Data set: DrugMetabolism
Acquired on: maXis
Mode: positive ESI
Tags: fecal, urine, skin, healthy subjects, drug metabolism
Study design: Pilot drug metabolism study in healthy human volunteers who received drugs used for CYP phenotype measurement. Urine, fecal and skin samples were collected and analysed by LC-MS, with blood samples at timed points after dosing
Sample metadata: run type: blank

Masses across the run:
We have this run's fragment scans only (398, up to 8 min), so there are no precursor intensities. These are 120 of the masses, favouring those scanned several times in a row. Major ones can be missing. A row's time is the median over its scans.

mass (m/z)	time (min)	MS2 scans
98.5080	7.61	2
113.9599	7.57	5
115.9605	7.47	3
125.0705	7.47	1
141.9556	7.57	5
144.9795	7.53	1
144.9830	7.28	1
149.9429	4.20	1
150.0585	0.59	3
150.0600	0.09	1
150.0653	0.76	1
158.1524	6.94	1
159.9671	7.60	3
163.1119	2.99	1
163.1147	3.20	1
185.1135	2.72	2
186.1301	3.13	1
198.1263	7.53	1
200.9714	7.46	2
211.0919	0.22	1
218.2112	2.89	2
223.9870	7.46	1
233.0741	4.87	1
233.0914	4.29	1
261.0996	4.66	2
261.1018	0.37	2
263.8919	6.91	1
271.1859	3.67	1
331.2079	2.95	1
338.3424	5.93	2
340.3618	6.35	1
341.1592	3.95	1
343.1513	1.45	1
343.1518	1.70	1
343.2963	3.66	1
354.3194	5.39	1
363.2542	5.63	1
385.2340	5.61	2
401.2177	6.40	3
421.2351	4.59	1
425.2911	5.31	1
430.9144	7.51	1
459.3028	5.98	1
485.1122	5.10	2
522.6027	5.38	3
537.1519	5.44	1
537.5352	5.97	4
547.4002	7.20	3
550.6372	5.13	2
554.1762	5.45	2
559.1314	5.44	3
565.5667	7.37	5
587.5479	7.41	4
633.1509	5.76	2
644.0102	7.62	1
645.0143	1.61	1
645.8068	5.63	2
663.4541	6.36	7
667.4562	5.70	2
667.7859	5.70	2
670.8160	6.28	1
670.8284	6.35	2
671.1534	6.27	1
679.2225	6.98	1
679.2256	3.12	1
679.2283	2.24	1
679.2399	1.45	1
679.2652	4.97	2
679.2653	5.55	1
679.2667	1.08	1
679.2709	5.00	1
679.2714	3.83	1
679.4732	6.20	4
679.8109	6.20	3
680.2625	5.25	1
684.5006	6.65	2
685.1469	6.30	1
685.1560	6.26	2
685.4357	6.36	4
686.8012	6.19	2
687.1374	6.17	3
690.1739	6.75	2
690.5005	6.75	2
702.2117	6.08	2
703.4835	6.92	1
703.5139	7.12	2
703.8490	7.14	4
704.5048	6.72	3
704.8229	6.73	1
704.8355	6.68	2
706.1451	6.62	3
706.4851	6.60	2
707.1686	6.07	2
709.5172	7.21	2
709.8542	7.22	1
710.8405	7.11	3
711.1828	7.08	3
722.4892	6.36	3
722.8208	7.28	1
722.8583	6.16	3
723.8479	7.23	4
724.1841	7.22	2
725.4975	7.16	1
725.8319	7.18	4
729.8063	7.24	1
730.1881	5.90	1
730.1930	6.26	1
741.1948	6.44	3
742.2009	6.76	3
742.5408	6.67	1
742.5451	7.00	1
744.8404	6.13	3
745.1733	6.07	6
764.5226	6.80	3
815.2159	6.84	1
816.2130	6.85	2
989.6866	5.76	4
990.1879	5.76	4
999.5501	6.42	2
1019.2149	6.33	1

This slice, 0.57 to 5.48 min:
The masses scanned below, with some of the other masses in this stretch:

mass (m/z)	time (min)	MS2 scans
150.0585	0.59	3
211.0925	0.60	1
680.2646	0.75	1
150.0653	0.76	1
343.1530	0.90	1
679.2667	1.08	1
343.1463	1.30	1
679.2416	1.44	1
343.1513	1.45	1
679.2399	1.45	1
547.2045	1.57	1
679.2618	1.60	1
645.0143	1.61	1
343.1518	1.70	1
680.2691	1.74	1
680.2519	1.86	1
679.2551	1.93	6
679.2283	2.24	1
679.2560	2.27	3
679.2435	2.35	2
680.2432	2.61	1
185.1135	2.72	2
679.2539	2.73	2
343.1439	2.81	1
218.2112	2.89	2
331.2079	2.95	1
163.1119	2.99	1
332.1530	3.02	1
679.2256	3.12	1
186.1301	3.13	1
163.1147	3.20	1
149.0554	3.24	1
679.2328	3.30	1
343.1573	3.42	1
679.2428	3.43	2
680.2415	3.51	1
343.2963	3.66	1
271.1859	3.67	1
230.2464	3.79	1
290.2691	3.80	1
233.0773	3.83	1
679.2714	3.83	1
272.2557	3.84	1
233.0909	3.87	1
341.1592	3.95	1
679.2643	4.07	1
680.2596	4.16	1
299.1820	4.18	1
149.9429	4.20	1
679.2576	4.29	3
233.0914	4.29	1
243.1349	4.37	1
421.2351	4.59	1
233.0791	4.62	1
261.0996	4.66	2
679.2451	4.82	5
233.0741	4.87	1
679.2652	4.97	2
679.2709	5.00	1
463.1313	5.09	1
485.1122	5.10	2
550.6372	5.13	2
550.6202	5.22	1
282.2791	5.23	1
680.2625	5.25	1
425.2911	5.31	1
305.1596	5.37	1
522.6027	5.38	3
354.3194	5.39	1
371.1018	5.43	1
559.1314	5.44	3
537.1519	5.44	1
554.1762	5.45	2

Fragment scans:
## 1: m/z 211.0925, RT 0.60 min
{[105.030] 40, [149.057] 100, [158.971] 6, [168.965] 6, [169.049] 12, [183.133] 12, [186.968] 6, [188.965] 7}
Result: Ion formula probably C9H16NaO4+. A better scan would help confirm this.
Peaks:
- 149.057 C7H10NaO2+ (C2H6O2 lost)
- 105.030 C5H6NaO+

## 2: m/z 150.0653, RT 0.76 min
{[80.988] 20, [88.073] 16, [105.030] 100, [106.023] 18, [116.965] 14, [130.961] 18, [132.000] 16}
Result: Ion formula probably C7H8N3O+. A better scan would help confirm this.

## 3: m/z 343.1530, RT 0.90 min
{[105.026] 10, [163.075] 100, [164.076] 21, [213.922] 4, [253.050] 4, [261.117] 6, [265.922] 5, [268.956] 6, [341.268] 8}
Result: Likely Di(propylene glycol) dibenzoate, CC(COCC(C)OC(=O)c1ccccc1)OC(=O)c1ccccc1 (C20H22O5, [M+H]+).
Candidates for C20H22O5 [M+H]+, with the chance of each:
- Di(propylene glycol) dibenzoate, CC(COCC(C)OC(=O)c1ccccc1)OC(=O)c1ccccc1 (0.76)
- not listed (0.24)
Peaks:
- 163.075 C10H11O2+ (*CC(C)OC(=O)c1ccccc1)

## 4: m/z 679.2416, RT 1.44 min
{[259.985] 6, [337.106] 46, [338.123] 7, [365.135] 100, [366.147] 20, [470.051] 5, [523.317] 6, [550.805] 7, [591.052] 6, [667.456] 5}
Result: Ion formula probably C35H35N8O5S+. A better scan would help confirm this.
Candidates for C35H34N8O5S [M+H]+, with the chance of each:
- [C-]#[N+]C(=Cc1cc2c(s1)-c1ccc(N(C)CCOC(=O)NCc3ccc(COc4nc(N)nc5nc[nH]c45)cc3)cc1C2(C)C)C(=O)OC (0.10)
- COC(=O)C(C#N)=Cc1cc2c(s1)-c1ccc(N(C)CCOC(=O)NCc3ccc(COc4nc(N)nc5nc[nH]c45)cc3)cc1C2(C)C (0.04)
- not listed (0.86)
Peaks:
- 470.051 C23H12N5O5S+

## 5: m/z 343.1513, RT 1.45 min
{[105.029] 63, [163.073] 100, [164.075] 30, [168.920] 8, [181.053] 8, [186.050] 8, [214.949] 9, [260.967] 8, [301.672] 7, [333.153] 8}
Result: The ion is C20H23O5+. A better scan would help confirm this. Much of the strong signal is not assigned to this ion.

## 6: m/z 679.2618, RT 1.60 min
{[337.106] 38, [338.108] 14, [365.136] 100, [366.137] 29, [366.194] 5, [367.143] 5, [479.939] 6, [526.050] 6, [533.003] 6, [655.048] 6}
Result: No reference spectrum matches. Formula candidates: C33H43O15+, score 0.30.

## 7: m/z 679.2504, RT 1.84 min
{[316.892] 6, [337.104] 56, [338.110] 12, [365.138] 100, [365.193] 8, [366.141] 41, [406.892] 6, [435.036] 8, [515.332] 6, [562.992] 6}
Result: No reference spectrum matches. Formula candidates: C29H43O18+, score 0.08.

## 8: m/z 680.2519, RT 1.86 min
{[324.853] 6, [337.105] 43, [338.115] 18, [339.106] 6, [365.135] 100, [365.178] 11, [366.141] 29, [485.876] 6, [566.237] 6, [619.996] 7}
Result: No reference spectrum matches. Formula candidates: C32H42NO15+, score 0.10.

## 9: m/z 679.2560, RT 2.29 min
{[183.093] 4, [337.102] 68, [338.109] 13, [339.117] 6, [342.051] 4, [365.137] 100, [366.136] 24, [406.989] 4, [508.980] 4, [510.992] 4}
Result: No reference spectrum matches. Formula candidates: C26H48O18P+, score 0.15.

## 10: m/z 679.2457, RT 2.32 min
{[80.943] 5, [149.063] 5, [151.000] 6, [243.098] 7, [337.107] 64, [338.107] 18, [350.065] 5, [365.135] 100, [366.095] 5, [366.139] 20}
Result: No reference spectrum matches. Formula: undetermined.

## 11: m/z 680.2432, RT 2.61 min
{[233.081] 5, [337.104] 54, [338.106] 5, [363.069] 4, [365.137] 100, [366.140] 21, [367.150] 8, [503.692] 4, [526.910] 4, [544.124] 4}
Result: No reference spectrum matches. Formula candidates: C28H42NO18+, score 0.13.

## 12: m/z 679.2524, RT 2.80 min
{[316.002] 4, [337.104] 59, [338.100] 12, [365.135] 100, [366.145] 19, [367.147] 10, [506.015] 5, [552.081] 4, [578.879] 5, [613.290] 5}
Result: Ion formula probably C38H40NaO10+. This ion alone may not settle the call.

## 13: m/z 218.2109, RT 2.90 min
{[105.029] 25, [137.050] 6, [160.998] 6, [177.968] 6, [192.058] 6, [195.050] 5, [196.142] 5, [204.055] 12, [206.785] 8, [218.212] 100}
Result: Ion formula probably C12H28NO2+. A better scan would help confirm this.

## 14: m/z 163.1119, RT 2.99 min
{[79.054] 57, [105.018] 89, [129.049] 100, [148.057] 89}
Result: Ion formula probably C11H15O+. A better scan would help confirm this.

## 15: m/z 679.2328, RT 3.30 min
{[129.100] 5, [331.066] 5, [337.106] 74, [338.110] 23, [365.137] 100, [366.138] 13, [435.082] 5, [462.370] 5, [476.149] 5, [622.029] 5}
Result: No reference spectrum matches. Formula candidates: C43H35O8+, score 0.27.

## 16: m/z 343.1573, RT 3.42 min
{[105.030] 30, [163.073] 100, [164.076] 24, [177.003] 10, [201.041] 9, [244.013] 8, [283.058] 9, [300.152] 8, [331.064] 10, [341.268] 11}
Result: [M+H]+ of C20H22O5; best candidate, uncertain: Di(propylene glycol) dibenzoate, CC(COCC(C)OC(=O)c1ccccc1)OC(=O)c1ccccc1. A better scan would help confirm this.
Candidates for C20H22O5 [M+H]+, with the chance of each:
- Di(propylene glycol) dibenzoate, CC(COCC(C)OC(=O)c1ccccc1)OC(=O)c1ccccc1 (0.52)
- 2-(2-benzoyloxypropoxy)propyl benzoate, CC(COC(=O)c1ccccc1)OCC(C)OC(=O)c1ccccc1 (0.09)
- 3-(3-benzoyloxypropoxy)propyl benzoate, O=C(OCCCOCCCOC(=O)c1ccccc1)c1ccccc1 (0.08)
- 2-(1-benzoyloxypropan-2-yloxy)propyl benzoate, CC(COC(=O)c1ccccc1)OC(C)COC(=O)c1ccccc1 (0.07)
- not listed (0.24)
Peaks:
- 163.073 C10H11O2+

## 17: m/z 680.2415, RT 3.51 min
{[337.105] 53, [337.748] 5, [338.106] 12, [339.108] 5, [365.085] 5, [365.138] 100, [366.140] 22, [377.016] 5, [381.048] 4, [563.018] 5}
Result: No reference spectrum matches. Formula candidates: C28H42NO18+, score 0.26.

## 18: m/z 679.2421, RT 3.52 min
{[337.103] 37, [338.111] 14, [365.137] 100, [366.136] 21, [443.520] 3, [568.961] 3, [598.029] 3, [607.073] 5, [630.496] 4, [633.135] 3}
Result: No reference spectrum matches. Formula candidates: C36H39O13+, score 0.08.

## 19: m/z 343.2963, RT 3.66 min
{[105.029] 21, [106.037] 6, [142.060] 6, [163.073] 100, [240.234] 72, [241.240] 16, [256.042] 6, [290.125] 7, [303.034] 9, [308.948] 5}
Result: The ion is C19H39N2O3+. Likely class: Carboxylic acids and derivatives. A better scan would help confirm this.
Peaks:
- 163.073 C10H11O2+
- 105.029 C2H5N2O3+

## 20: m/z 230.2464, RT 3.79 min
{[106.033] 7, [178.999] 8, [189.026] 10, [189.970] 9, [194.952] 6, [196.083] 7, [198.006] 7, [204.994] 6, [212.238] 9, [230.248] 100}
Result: Ion formula probably C14H32NO+. A better scan would help confirm this.

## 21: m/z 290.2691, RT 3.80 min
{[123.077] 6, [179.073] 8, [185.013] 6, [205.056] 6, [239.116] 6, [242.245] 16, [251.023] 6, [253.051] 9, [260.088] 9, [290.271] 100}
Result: Ion formula probably C16H36NO3+. A better scan would help confirm this.

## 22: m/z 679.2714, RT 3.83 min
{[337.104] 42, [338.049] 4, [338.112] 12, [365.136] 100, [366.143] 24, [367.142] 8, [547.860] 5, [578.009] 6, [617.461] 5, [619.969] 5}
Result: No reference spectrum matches. Formula candidates: C37H43O12+, score 0.18.

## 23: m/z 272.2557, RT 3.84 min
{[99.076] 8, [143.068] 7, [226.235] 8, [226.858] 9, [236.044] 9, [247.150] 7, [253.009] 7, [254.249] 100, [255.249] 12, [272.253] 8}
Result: Ion formula probably C16H34NO2+. A better scan would help confirm this.
Candidates for C16H33NO2 [M+H]+, with the chance of each:
- 3-dehydrohexadecasphinganine, CCCCCCCCCCCCCC(=O)C(N)CO (0.11)
- not listed (0.89)
Peaks:
- 254.249 C16H32NO+ (H2O lost)

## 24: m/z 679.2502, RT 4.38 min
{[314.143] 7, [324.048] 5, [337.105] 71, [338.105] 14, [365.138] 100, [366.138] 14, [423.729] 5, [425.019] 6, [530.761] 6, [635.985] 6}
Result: [2M+Na]+ of C19H20O5; best candidate, uncertain: 2-(2-benzoyloxyethoxy)ethyl 4-methylbenzoate, Cc1ccc(C(=O)OCCOCCOC(=O)c2ccccc2)cc1. Likely class: Benzene and substituted derivatives. This ion alone may not settle the call.

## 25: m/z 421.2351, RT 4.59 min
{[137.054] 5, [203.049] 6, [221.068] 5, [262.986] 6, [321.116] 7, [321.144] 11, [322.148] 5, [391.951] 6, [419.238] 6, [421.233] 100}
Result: Ion formula probably C18H39NaO7P+. A better scan would help confirm this.

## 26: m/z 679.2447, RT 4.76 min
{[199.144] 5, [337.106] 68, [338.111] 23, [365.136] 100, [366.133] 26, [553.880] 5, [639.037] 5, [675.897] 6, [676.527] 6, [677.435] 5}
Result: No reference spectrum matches. Formula candidates: C29H43O18+, score 0.44.

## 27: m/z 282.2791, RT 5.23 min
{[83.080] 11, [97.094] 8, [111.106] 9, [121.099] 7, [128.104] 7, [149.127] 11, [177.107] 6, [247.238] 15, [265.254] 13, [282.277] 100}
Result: Ion formula probably C18H36NO+.

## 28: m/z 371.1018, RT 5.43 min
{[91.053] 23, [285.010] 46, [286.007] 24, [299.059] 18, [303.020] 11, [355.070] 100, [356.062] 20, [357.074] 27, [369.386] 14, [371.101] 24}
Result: Reads as siloxane background ion.

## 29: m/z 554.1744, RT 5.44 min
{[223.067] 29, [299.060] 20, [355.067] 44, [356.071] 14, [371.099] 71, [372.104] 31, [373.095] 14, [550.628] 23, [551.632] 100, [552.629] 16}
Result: Reads as siloxane background ion.

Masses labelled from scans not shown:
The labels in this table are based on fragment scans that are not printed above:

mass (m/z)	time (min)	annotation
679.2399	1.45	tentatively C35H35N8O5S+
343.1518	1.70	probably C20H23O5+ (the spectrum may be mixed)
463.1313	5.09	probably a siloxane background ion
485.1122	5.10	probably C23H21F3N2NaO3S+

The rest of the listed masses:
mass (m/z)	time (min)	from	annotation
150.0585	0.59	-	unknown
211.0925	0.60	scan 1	tentatively C9H16NaO4+
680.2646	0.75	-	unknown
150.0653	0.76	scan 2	tentatively C7H8N3O+
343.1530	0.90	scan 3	likely Di(propylene glycol) dibenzoate, C20H22O5 [M+H]+, usually a lab contaminant
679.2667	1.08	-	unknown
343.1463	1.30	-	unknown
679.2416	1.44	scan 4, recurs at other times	tentatively C35H35N8O5S+ (perhaps background, or a peak's tail)
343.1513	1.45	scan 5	probably C20H23O5+ (the spectrum may be mixed)
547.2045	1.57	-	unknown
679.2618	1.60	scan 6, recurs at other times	unknown (perhaps background, or a peak's tail)
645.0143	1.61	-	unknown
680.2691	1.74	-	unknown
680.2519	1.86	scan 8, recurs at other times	unknown (perhaps background, or a peak's tail)
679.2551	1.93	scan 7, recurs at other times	unknown (perhaps background, or a peak's tail)
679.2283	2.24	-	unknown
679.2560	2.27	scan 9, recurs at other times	unknown (perhaps background, or a peak's tail)
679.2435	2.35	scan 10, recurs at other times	unknown (perhaps background, or a peak's tail)
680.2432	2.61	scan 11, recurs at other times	unknown (perhaps background, or a peak's tail)
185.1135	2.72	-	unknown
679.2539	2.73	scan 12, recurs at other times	tentatively C38H40NaO10+ (perhaps background, or a peak's tail)
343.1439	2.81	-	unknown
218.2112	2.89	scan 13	tentatively C12H28NO2+
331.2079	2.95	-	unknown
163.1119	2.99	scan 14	tentatively C11H15O+
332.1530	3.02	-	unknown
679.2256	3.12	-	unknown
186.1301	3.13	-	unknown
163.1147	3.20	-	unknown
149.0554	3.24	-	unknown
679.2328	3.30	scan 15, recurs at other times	unknown (perhaps background, or a peak's tail)
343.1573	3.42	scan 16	tentatively Di(propylene glycol) dibenzoate, C20H22O5 [M+H]+, usually a lab contaminant
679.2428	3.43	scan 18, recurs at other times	unknown (perhaps background, or a peak's tail)
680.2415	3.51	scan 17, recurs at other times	unknown (perhaps background, or a peak's tail)
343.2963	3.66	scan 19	probably C19H39N2O3+
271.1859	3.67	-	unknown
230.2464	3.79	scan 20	tentatively C14H32NO+
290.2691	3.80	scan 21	tentatively C16H36NO3+
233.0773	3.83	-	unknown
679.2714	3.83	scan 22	unknown
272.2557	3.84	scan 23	tentatively C16H34NO2+
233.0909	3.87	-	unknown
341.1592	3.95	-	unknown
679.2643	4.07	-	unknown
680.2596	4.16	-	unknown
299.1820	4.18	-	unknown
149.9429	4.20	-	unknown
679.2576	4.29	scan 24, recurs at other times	tentatively 2-(2-benzoyloxyethoxy)ethyl 4-methylbenzoate, C19H20O5 [2M+Na]+, usually a lab contaminant (perhaps background, or a peak's tail)
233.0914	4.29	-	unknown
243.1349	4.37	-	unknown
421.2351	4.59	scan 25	tentatively C18H39NaO7P+
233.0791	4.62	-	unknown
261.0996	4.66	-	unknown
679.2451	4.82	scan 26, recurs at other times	unknown (perhaps background, or a peak's tail)
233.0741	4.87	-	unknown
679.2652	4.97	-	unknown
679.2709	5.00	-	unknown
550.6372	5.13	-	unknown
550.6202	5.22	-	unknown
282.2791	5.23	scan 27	tentatively C18H36NO+
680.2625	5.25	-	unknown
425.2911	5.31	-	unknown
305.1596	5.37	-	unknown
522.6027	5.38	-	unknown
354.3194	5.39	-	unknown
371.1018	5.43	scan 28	probably a siloxane background ion
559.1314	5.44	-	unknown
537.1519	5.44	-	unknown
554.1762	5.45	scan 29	probably a siloxane background ion